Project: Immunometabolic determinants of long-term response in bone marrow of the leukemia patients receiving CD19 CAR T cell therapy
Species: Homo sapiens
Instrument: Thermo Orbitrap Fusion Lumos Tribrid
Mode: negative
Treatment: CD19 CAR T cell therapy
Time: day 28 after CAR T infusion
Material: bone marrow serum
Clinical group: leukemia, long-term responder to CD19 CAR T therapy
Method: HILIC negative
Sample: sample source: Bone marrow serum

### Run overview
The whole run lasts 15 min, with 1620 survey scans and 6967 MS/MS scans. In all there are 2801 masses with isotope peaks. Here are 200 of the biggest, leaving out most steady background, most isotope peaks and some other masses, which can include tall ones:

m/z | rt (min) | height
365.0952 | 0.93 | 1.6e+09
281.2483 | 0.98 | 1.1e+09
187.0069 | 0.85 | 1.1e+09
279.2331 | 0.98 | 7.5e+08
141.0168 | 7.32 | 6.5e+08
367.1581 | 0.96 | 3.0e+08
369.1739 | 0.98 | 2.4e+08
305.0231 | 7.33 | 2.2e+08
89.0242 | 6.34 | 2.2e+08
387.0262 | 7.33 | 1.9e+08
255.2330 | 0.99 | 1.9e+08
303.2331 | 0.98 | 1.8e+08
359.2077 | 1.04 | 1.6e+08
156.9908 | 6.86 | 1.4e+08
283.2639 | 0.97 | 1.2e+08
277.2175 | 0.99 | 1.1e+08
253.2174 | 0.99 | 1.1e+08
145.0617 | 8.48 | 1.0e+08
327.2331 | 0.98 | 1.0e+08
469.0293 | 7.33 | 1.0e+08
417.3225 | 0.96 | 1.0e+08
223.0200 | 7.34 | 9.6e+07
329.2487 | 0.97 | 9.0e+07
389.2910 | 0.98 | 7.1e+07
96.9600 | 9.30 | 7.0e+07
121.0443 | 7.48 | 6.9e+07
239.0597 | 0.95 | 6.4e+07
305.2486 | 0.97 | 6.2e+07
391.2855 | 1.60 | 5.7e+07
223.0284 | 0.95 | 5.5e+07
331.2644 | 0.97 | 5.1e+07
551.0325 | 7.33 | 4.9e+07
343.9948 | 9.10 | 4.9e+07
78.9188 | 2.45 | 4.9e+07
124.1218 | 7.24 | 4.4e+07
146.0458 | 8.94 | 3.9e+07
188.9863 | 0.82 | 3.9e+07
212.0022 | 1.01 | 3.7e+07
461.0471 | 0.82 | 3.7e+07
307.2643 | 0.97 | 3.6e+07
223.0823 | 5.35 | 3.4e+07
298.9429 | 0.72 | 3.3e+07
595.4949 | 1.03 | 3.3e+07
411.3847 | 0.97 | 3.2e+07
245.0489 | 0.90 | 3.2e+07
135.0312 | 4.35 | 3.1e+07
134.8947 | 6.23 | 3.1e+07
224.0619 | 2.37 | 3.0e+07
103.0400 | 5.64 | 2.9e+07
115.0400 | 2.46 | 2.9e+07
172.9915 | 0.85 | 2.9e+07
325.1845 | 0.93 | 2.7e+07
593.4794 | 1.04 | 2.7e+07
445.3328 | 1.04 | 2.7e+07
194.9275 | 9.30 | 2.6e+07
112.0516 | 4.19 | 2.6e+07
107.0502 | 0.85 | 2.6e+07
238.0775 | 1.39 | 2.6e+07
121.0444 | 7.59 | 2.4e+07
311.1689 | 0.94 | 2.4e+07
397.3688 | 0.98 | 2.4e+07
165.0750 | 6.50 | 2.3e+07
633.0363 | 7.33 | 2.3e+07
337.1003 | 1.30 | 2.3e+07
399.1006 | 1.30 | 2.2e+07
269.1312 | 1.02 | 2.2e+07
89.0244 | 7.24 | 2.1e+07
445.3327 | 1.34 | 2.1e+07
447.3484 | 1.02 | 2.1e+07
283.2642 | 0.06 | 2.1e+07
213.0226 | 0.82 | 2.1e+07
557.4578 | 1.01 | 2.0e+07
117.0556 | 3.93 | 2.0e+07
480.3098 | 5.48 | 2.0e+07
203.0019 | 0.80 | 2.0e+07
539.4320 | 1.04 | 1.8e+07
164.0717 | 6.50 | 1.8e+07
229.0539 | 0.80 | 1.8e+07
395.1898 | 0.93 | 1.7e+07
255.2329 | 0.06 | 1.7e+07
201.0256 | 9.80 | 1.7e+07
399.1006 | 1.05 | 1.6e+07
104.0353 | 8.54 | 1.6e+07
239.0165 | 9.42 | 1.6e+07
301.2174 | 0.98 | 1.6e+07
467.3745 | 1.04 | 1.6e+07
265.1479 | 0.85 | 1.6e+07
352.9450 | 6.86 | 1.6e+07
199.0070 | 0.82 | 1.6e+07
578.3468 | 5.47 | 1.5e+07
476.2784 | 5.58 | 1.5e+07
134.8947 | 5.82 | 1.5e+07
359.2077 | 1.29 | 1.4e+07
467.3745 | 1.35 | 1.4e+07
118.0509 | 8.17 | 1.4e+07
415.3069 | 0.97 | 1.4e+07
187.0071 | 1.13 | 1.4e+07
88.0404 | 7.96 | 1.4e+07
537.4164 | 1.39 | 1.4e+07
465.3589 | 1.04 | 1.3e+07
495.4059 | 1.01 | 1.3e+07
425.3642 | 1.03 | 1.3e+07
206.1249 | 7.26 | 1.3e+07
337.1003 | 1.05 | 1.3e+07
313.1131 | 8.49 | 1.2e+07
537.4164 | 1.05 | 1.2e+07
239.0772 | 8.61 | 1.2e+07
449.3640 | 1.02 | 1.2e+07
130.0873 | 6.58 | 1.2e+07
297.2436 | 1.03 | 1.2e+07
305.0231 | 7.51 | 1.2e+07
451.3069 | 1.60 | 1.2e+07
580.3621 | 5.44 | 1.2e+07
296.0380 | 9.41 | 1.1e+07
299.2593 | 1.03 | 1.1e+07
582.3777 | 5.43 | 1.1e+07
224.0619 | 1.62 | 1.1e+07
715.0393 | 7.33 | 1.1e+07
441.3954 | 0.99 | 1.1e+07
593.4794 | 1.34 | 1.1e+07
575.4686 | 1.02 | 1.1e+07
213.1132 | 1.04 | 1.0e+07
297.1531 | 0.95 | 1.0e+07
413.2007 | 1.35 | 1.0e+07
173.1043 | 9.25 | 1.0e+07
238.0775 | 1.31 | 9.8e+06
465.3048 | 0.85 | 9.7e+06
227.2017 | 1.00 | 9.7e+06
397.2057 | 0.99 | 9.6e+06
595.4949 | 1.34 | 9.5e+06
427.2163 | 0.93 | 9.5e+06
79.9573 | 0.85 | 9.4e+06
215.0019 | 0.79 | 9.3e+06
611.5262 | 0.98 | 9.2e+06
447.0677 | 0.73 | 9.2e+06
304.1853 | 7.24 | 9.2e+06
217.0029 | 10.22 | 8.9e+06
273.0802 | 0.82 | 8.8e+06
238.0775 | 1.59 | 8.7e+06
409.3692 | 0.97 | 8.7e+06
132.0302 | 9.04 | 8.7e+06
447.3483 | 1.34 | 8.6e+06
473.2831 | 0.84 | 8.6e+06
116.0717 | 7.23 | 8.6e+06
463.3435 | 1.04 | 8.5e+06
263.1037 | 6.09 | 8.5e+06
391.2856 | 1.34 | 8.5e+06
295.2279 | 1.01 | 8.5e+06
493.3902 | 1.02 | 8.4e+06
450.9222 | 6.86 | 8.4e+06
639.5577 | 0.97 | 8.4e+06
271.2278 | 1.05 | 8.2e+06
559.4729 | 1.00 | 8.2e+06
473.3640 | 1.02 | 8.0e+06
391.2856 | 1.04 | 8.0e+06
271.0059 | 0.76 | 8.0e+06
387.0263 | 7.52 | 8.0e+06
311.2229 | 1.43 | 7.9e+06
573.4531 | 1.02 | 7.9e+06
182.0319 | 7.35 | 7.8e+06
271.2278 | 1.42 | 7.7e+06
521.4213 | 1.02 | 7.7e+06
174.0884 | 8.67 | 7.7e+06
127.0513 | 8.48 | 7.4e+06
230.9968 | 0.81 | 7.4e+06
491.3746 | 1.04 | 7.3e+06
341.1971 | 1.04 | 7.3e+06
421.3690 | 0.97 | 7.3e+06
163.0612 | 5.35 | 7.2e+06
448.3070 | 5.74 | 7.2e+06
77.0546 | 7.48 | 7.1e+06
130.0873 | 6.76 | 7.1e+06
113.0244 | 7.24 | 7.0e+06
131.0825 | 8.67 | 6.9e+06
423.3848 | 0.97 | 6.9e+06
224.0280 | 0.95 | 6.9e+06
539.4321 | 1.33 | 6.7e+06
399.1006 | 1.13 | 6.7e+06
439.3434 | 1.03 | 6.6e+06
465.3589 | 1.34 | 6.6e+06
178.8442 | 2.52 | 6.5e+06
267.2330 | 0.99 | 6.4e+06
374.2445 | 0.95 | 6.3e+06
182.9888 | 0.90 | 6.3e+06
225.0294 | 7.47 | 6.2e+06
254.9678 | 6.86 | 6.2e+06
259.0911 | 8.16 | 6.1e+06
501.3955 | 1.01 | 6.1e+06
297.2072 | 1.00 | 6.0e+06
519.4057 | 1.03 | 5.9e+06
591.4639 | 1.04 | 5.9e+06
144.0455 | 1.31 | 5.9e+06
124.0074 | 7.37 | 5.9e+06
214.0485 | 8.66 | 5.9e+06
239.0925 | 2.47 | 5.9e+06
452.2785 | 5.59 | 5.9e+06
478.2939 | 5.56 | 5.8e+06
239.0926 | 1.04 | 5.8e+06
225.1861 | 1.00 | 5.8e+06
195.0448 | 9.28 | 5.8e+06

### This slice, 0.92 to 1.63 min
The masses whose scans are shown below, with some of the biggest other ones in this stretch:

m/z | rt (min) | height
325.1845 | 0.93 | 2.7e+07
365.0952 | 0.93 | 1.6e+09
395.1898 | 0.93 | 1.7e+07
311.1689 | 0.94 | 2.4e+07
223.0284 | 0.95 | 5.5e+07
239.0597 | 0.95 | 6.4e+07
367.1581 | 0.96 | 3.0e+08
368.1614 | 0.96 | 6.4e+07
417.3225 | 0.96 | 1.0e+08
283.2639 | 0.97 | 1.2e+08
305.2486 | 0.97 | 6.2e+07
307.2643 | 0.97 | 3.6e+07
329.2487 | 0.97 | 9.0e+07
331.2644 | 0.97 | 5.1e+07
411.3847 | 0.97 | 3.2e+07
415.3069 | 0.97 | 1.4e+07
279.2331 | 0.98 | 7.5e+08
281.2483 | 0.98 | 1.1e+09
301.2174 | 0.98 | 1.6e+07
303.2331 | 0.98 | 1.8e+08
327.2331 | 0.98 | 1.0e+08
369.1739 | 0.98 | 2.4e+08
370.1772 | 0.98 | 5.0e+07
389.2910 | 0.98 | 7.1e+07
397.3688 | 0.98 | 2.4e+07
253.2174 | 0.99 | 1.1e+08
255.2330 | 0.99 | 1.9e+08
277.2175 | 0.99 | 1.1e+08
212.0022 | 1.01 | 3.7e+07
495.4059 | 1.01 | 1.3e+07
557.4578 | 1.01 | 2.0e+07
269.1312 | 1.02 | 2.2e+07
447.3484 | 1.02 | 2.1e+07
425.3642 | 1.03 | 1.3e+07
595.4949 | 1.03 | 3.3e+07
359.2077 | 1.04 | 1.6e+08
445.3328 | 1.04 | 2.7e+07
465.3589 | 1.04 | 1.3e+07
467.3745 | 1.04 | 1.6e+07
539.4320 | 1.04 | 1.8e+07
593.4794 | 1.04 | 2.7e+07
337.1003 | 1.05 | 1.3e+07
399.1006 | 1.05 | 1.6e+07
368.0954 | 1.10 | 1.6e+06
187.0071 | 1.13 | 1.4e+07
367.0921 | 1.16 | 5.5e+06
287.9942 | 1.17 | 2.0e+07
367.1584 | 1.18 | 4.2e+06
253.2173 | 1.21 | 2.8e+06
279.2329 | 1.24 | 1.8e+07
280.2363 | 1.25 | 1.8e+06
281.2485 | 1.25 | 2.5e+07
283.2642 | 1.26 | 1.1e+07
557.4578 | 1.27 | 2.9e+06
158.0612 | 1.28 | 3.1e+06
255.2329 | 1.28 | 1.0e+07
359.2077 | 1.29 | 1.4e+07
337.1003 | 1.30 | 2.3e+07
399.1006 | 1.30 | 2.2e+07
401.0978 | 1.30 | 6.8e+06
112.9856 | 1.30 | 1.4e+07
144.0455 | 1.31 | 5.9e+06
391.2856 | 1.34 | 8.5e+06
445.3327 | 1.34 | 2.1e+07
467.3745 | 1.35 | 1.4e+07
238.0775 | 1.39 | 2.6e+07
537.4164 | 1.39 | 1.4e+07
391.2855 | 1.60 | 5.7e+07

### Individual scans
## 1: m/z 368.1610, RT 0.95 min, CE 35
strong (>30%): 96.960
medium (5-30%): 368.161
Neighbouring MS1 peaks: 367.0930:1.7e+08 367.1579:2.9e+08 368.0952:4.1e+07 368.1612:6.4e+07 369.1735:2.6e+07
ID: Tentatively dehydroepiandrosterone sulfate, CC12CCC3C(CC=C4CC(OS(=O)(=O)O)CCC43C)C1CCC2=O (C19H28O5S, [M-H]-). What was isolated is the M+1 isotope of that ion. (p = 0.54)

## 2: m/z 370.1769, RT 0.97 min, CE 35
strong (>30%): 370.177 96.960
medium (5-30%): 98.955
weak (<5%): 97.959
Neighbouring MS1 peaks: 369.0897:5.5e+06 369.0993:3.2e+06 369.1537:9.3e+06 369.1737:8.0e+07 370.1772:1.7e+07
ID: Tentatively epiandrosterone sulfate, CC12CCC3C(CCC4CC(OS(=O)(=O)O)CCC43C)C1CCC2=O (C19H30O5S, [M-H]-). What was isolated is the M+1 isotope of that ion. (p = 0.67)

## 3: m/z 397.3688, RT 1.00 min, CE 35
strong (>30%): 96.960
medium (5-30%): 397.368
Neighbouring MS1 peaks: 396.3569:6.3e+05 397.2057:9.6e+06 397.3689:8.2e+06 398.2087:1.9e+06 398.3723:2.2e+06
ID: Tentative composition C25H49O3-. This scan alone may not settle the call. Some main peaks are unassigned, so the spectrum may be mixed. The spectrum may be mixed.

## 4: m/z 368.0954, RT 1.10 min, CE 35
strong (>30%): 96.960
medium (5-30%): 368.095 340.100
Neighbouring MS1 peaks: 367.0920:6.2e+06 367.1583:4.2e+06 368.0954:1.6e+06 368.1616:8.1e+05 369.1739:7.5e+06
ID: Formula candidates: C12H22N3O6S2-, score 0.27. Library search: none.

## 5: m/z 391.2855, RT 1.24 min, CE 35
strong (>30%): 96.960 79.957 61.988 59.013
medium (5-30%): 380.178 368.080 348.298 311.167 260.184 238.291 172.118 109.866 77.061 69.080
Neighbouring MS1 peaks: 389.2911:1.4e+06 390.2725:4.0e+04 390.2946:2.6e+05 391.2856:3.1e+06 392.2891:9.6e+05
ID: Tentative composition C24H39O4-. Some main peaks are unassigned, so the spectrum may be mixed.

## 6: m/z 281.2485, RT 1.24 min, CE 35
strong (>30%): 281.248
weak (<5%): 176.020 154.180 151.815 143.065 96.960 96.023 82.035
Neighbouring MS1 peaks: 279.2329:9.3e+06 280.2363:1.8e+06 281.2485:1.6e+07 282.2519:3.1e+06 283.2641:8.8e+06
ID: Tentative composition C18H33O2-.

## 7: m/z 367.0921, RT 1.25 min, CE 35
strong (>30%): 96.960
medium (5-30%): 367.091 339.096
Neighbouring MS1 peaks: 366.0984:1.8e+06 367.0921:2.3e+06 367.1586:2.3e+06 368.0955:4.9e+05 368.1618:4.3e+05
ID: Composition C22H18ClO3-; not identified further. What was isolated is the M+2 isotope of that ion. The spectrum may be mixed.

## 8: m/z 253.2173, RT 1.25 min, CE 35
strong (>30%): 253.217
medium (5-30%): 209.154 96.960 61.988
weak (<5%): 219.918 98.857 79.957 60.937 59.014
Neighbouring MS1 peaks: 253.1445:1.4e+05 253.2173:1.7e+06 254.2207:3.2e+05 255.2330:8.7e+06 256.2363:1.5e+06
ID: Composition C16H29O2-; not identified further.

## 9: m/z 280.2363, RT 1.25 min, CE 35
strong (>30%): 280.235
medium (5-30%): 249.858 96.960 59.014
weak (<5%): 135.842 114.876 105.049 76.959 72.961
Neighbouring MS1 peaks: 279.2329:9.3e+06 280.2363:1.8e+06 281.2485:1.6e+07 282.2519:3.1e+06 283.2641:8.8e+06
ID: Composition C18H31O2-; not identified further. What was isolated is the M+1 isotope of that ion.

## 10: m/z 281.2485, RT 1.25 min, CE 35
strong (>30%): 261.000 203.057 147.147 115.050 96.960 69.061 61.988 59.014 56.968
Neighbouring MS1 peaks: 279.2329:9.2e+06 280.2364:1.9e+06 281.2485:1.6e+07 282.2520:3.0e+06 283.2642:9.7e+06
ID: Tentative composition C18H33O2-. This scan alone may not settle the call. Some main peaks are unassigned, so the spectrum may be mixed.

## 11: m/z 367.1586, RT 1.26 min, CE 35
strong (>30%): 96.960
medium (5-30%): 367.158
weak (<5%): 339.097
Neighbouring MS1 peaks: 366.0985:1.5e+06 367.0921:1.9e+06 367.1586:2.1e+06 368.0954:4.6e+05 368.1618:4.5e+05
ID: Tentatively dehydroepiandrosterone sulfate, CC12CCC3C(CC=C4CC(OS(=O)(=O)O)CCC43C)C1CCC2=O (C19H28O5S, [M-H]-). (p = 0.65). Class: Steroids and steroid derivatives.
Peaks: m/z 367.158 C19H27O5S- precursor | m/z 96.960 HO4S-
Chance of each structure for C19H28O5S [M-H]-: dehydroepiandrosterone sulfate, CC12CCC3C(CC=C4CC(OS(=O)(=O)O)CCC43C)C1CCC2=O (65%) | CC1CC2C(CC=C3CC(OS(=O)(=O)O)CCC32C)C2CCC(=O)C12 (5%) | CC12CCCCC1=CCC1C2CCC2(COS(=O)(=O)O)C(=O)CCC12 (4%) | other (26%)

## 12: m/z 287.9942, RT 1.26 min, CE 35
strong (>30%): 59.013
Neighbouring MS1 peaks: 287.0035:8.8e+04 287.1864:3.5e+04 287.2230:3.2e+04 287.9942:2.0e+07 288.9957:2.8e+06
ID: Small ions: 59.013 C2H3O2-. Formula candidates: C8H8N3O5P2-, score 0.48. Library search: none.

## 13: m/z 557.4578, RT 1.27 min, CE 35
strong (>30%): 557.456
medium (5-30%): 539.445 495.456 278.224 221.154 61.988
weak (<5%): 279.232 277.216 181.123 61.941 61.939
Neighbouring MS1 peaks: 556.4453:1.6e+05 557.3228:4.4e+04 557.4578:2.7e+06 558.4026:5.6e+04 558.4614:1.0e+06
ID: Tentative composition C36H61O4-. (p = 0.89).
Peaks: m/z 557.456 C36H61O4- precursor | m/z 539.445 C36H59O3- | m/z 495.456 C35H59O- | m/z 279.232 C18H31O2- | m/z 278.224 C18H30O2-• | m/z 277.216 C18H29O2- | m/z 221.154 C14H21O2- | m/z 181.123 C11H17O2-

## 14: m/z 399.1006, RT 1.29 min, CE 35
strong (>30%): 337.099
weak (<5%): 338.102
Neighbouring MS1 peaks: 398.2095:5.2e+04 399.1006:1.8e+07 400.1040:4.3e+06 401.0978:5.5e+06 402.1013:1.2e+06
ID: Formula candidates: C17H17F2N2O7-, score 0.12. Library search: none.

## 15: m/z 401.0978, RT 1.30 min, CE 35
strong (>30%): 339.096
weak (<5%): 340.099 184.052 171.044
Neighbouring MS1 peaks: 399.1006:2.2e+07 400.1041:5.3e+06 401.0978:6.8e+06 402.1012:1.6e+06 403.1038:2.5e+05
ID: Tentative composition C19H17N2O8-. (p = 0.51).
Peaks: m/z 339.096 C18H15N2O5- | m/z 171.044 C11H7O2-

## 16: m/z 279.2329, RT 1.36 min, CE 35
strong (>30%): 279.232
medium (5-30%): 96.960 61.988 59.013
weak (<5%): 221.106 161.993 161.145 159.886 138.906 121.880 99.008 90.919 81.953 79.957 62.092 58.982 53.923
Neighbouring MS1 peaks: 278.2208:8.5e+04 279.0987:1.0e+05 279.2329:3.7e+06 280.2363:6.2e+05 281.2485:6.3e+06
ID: Composition C18H31O2-; not identified further.

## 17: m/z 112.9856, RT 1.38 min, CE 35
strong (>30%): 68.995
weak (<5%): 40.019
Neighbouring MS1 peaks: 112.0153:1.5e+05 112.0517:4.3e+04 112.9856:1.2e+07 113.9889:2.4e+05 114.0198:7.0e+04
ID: [M-H]- of C2HF3O2; a weak lead is Trifluoroacetic acid, O=C(O)C(F)(F)F or something close to it. (p = 0.52).
Peaks: m/z 68.995 CF3-
Chance of each structure for C2HF3O2 [M-H]-: Trifluoroacetic acid, O=C(O)C(F)(F)F (49%) | other (51%)

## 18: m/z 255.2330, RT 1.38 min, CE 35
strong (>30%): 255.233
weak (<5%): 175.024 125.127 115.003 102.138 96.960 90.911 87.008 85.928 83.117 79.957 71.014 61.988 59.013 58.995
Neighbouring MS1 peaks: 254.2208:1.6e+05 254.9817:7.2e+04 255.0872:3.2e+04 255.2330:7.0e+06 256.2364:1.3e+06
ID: Composition C16H31O2-; not identified further.

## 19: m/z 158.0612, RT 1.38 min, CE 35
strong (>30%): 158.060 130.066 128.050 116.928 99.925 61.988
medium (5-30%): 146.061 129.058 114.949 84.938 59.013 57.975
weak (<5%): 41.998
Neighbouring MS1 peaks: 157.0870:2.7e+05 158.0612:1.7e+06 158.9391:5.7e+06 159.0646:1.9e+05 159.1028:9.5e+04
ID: Composition C10H8NO-; not identified further. Some main peaks are unassigned, so the spectrum may be mixed.

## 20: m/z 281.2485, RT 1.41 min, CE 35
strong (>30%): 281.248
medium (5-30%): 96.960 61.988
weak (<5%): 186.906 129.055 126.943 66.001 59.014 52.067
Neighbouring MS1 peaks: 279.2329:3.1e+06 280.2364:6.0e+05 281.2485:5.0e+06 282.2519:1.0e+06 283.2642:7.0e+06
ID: Composition C18H33O2-; not identified further. This scan alone may not settle the call.

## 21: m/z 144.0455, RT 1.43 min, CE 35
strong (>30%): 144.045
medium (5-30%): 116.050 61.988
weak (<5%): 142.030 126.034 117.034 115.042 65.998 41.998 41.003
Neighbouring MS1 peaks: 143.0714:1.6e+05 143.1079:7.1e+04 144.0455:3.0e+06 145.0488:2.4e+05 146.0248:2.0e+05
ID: Composition C9H6NO-; not identified further. (p = 0.99).
Peaks: m/z 144.045 C9H6NO- precursor | m/z 117.034 C8H5O- | m/z 116.050 C8H6N- | m/z 115.042 C8H5N-• | m/z 65.998 C3NO- | m/z 41.998 CNO- | m/z 41.003 C2HO-

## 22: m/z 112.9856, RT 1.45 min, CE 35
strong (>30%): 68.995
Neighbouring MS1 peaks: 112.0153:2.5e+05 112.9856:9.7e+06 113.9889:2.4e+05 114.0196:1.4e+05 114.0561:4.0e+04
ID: [M-H]- of C2HF3O2; a weak lead is Trifluoroacetic acid, O=C(O)C(F)(F)F or something close to it. (p = 0.52).
Peaks: m/z 68.995 CF3-
Chance of each structure for C2HF3O2 [M-H]-: Trifluoroacetic acid, O=C(O)C(F)(F)F (49%) | other (51%)

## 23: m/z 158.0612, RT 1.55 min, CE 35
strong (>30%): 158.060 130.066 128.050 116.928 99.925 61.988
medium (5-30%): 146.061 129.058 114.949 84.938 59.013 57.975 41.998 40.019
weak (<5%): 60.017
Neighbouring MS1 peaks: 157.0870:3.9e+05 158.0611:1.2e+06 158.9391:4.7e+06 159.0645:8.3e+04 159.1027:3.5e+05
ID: Composition C10H8NO-; not identified further. Some main peaks are unassigned, so the spectrum may be mixed.

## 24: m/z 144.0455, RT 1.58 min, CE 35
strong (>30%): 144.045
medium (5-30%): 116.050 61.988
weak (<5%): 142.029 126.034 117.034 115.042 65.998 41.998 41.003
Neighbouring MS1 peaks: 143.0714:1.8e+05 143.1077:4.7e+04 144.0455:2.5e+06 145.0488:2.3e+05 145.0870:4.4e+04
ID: Composition C9H6NO-; not identified further. (p = 0.99).
Peaks: m/z 144.045 C9H6NO- precursor | m/z 117.034 C8H5O- | m/z 116.050 C8H6N- | m/z 115.042 C8H5N-• | m/z 65.998 C3NO- | m/z 41.998 CNO- | m/z 41.003 C2HO-

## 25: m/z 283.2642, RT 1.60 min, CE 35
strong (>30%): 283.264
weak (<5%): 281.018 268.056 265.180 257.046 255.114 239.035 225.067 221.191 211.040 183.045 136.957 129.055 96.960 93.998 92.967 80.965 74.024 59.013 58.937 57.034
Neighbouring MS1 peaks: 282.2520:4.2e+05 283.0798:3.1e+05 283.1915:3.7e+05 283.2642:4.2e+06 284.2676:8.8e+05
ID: Ion C18H35O2-, likely [M-H]- of C18H36O2; structure open.

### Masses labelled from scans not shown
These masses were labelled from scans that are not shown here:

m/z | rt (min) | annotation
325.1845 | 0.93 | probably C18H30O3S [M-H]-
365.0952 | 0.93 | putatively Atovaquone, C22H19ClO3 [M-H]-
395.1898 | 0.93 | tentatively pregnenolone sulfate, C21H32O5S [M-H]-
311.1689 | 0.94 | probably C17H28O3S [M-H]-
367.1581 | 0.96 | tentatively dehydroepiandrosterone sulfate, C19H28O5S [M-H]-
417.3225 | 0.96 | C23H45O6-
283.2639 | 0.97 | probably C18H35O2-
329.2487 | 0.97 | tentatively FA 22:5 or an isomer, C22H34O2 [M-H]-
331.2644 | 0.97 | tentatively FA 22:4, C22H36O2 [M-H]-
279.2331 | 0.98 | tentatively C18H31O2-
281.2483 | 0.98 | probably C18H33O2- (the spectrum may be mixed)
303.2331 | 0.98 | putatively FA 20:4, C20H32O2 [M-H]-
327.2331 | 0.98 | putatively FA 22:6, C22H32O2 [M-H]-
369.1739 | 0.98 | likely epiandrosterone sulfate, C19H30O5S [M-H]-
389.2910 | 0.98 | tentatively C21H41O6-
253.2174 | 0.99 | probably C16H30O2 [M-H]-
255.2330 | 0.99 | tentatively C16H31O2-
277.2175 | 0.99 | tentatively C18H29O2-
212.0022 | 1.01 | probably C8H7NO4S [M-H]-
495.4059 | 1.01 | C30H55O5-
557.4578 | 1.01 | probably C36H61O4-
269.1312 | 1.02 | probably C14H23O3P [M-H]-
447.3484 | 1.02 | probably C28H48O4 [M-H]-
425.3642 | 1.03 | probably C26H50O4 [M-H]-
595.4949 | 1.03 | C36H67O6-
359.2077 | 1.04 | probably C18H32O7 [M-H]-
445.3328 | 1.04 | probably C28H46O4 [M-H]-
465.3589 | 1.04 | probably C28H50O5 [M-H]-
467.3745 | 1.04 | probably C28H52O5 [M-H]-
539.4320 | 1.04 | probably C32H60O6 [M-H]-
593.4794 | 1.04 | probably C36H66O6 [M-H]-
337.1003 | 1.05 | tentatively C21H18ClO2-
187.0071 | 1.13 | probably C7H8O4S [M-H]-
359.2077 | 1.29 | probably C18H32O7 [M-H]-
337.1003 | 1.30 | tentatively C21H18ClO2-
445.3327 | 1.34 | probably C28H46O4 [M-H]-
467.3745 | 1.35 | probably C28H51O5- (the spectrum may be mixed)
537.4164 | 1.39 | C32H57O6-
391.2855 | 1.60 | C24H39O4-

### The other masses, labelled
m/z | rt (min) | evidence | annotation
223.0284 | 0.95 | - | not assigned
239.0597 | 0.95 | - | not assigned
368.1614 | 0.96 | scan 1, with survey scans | probably an isotope peak of 367.1581
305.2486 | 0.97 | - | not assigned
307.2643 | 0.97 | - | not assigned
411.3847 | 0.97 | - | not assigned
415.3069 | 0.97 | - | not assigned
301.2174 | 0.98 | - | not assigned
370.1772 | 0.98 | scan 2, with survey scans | probably an isotope peak of 369.1739
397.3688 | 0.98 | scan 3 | tentatively C25H49O3- (the spectrum may be mixed)
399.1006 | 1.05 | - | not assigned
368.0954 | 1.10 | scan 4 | not assigned
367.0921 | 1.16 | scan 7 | perhaps an isotope peak of C22H18ClO3-
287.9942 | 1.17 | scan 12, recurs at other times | not assigned (perhaps background, or a peak's tail)
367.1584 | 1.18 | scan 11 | tentatively dehydroepiandrosterone sulfate, C19H28O5S [M-H]-
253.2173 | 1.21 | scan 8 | probably C16H29O2-
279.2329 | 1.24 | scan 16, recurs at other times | probably C18H31O2- (perhaps background, or a peak's tail)
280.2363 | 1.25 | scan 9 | perhaps an isotope peak of C18H31O2-
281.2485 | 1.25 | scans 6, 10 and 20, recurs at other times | tentatively C18H33O2- (perhaps background, or a peak's tail)
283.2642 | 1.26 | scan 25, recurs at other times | probably C18H36O2 [M-H]- (perhaps background, or a peak's tail)
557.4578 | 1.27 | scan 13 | tentatively C36H61O4-
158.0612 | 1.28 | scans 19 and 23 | probably C10H8NO- (the spectrum may be mixed)
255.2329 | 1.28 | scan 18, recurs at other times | probably C16H31O2- (perhaps background, or a peak's tail)
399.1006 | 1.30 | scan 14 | not assigned
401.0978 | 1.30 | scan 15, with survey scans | probably an isotope peak of 399.1006, and not the ion that its scan alone suggests
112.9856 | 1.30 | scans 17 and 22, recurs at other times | tentatively Trifluoroacetic acid or an isomer, C2HF3O2 [M-H]-, usually a lab contaminant (perhaps background, or a peak's tail)
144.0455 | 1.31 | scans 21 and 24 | C9H6NO-
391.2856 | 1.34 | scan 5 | tentatively C24H39O4- (the spectrum may be mixed)
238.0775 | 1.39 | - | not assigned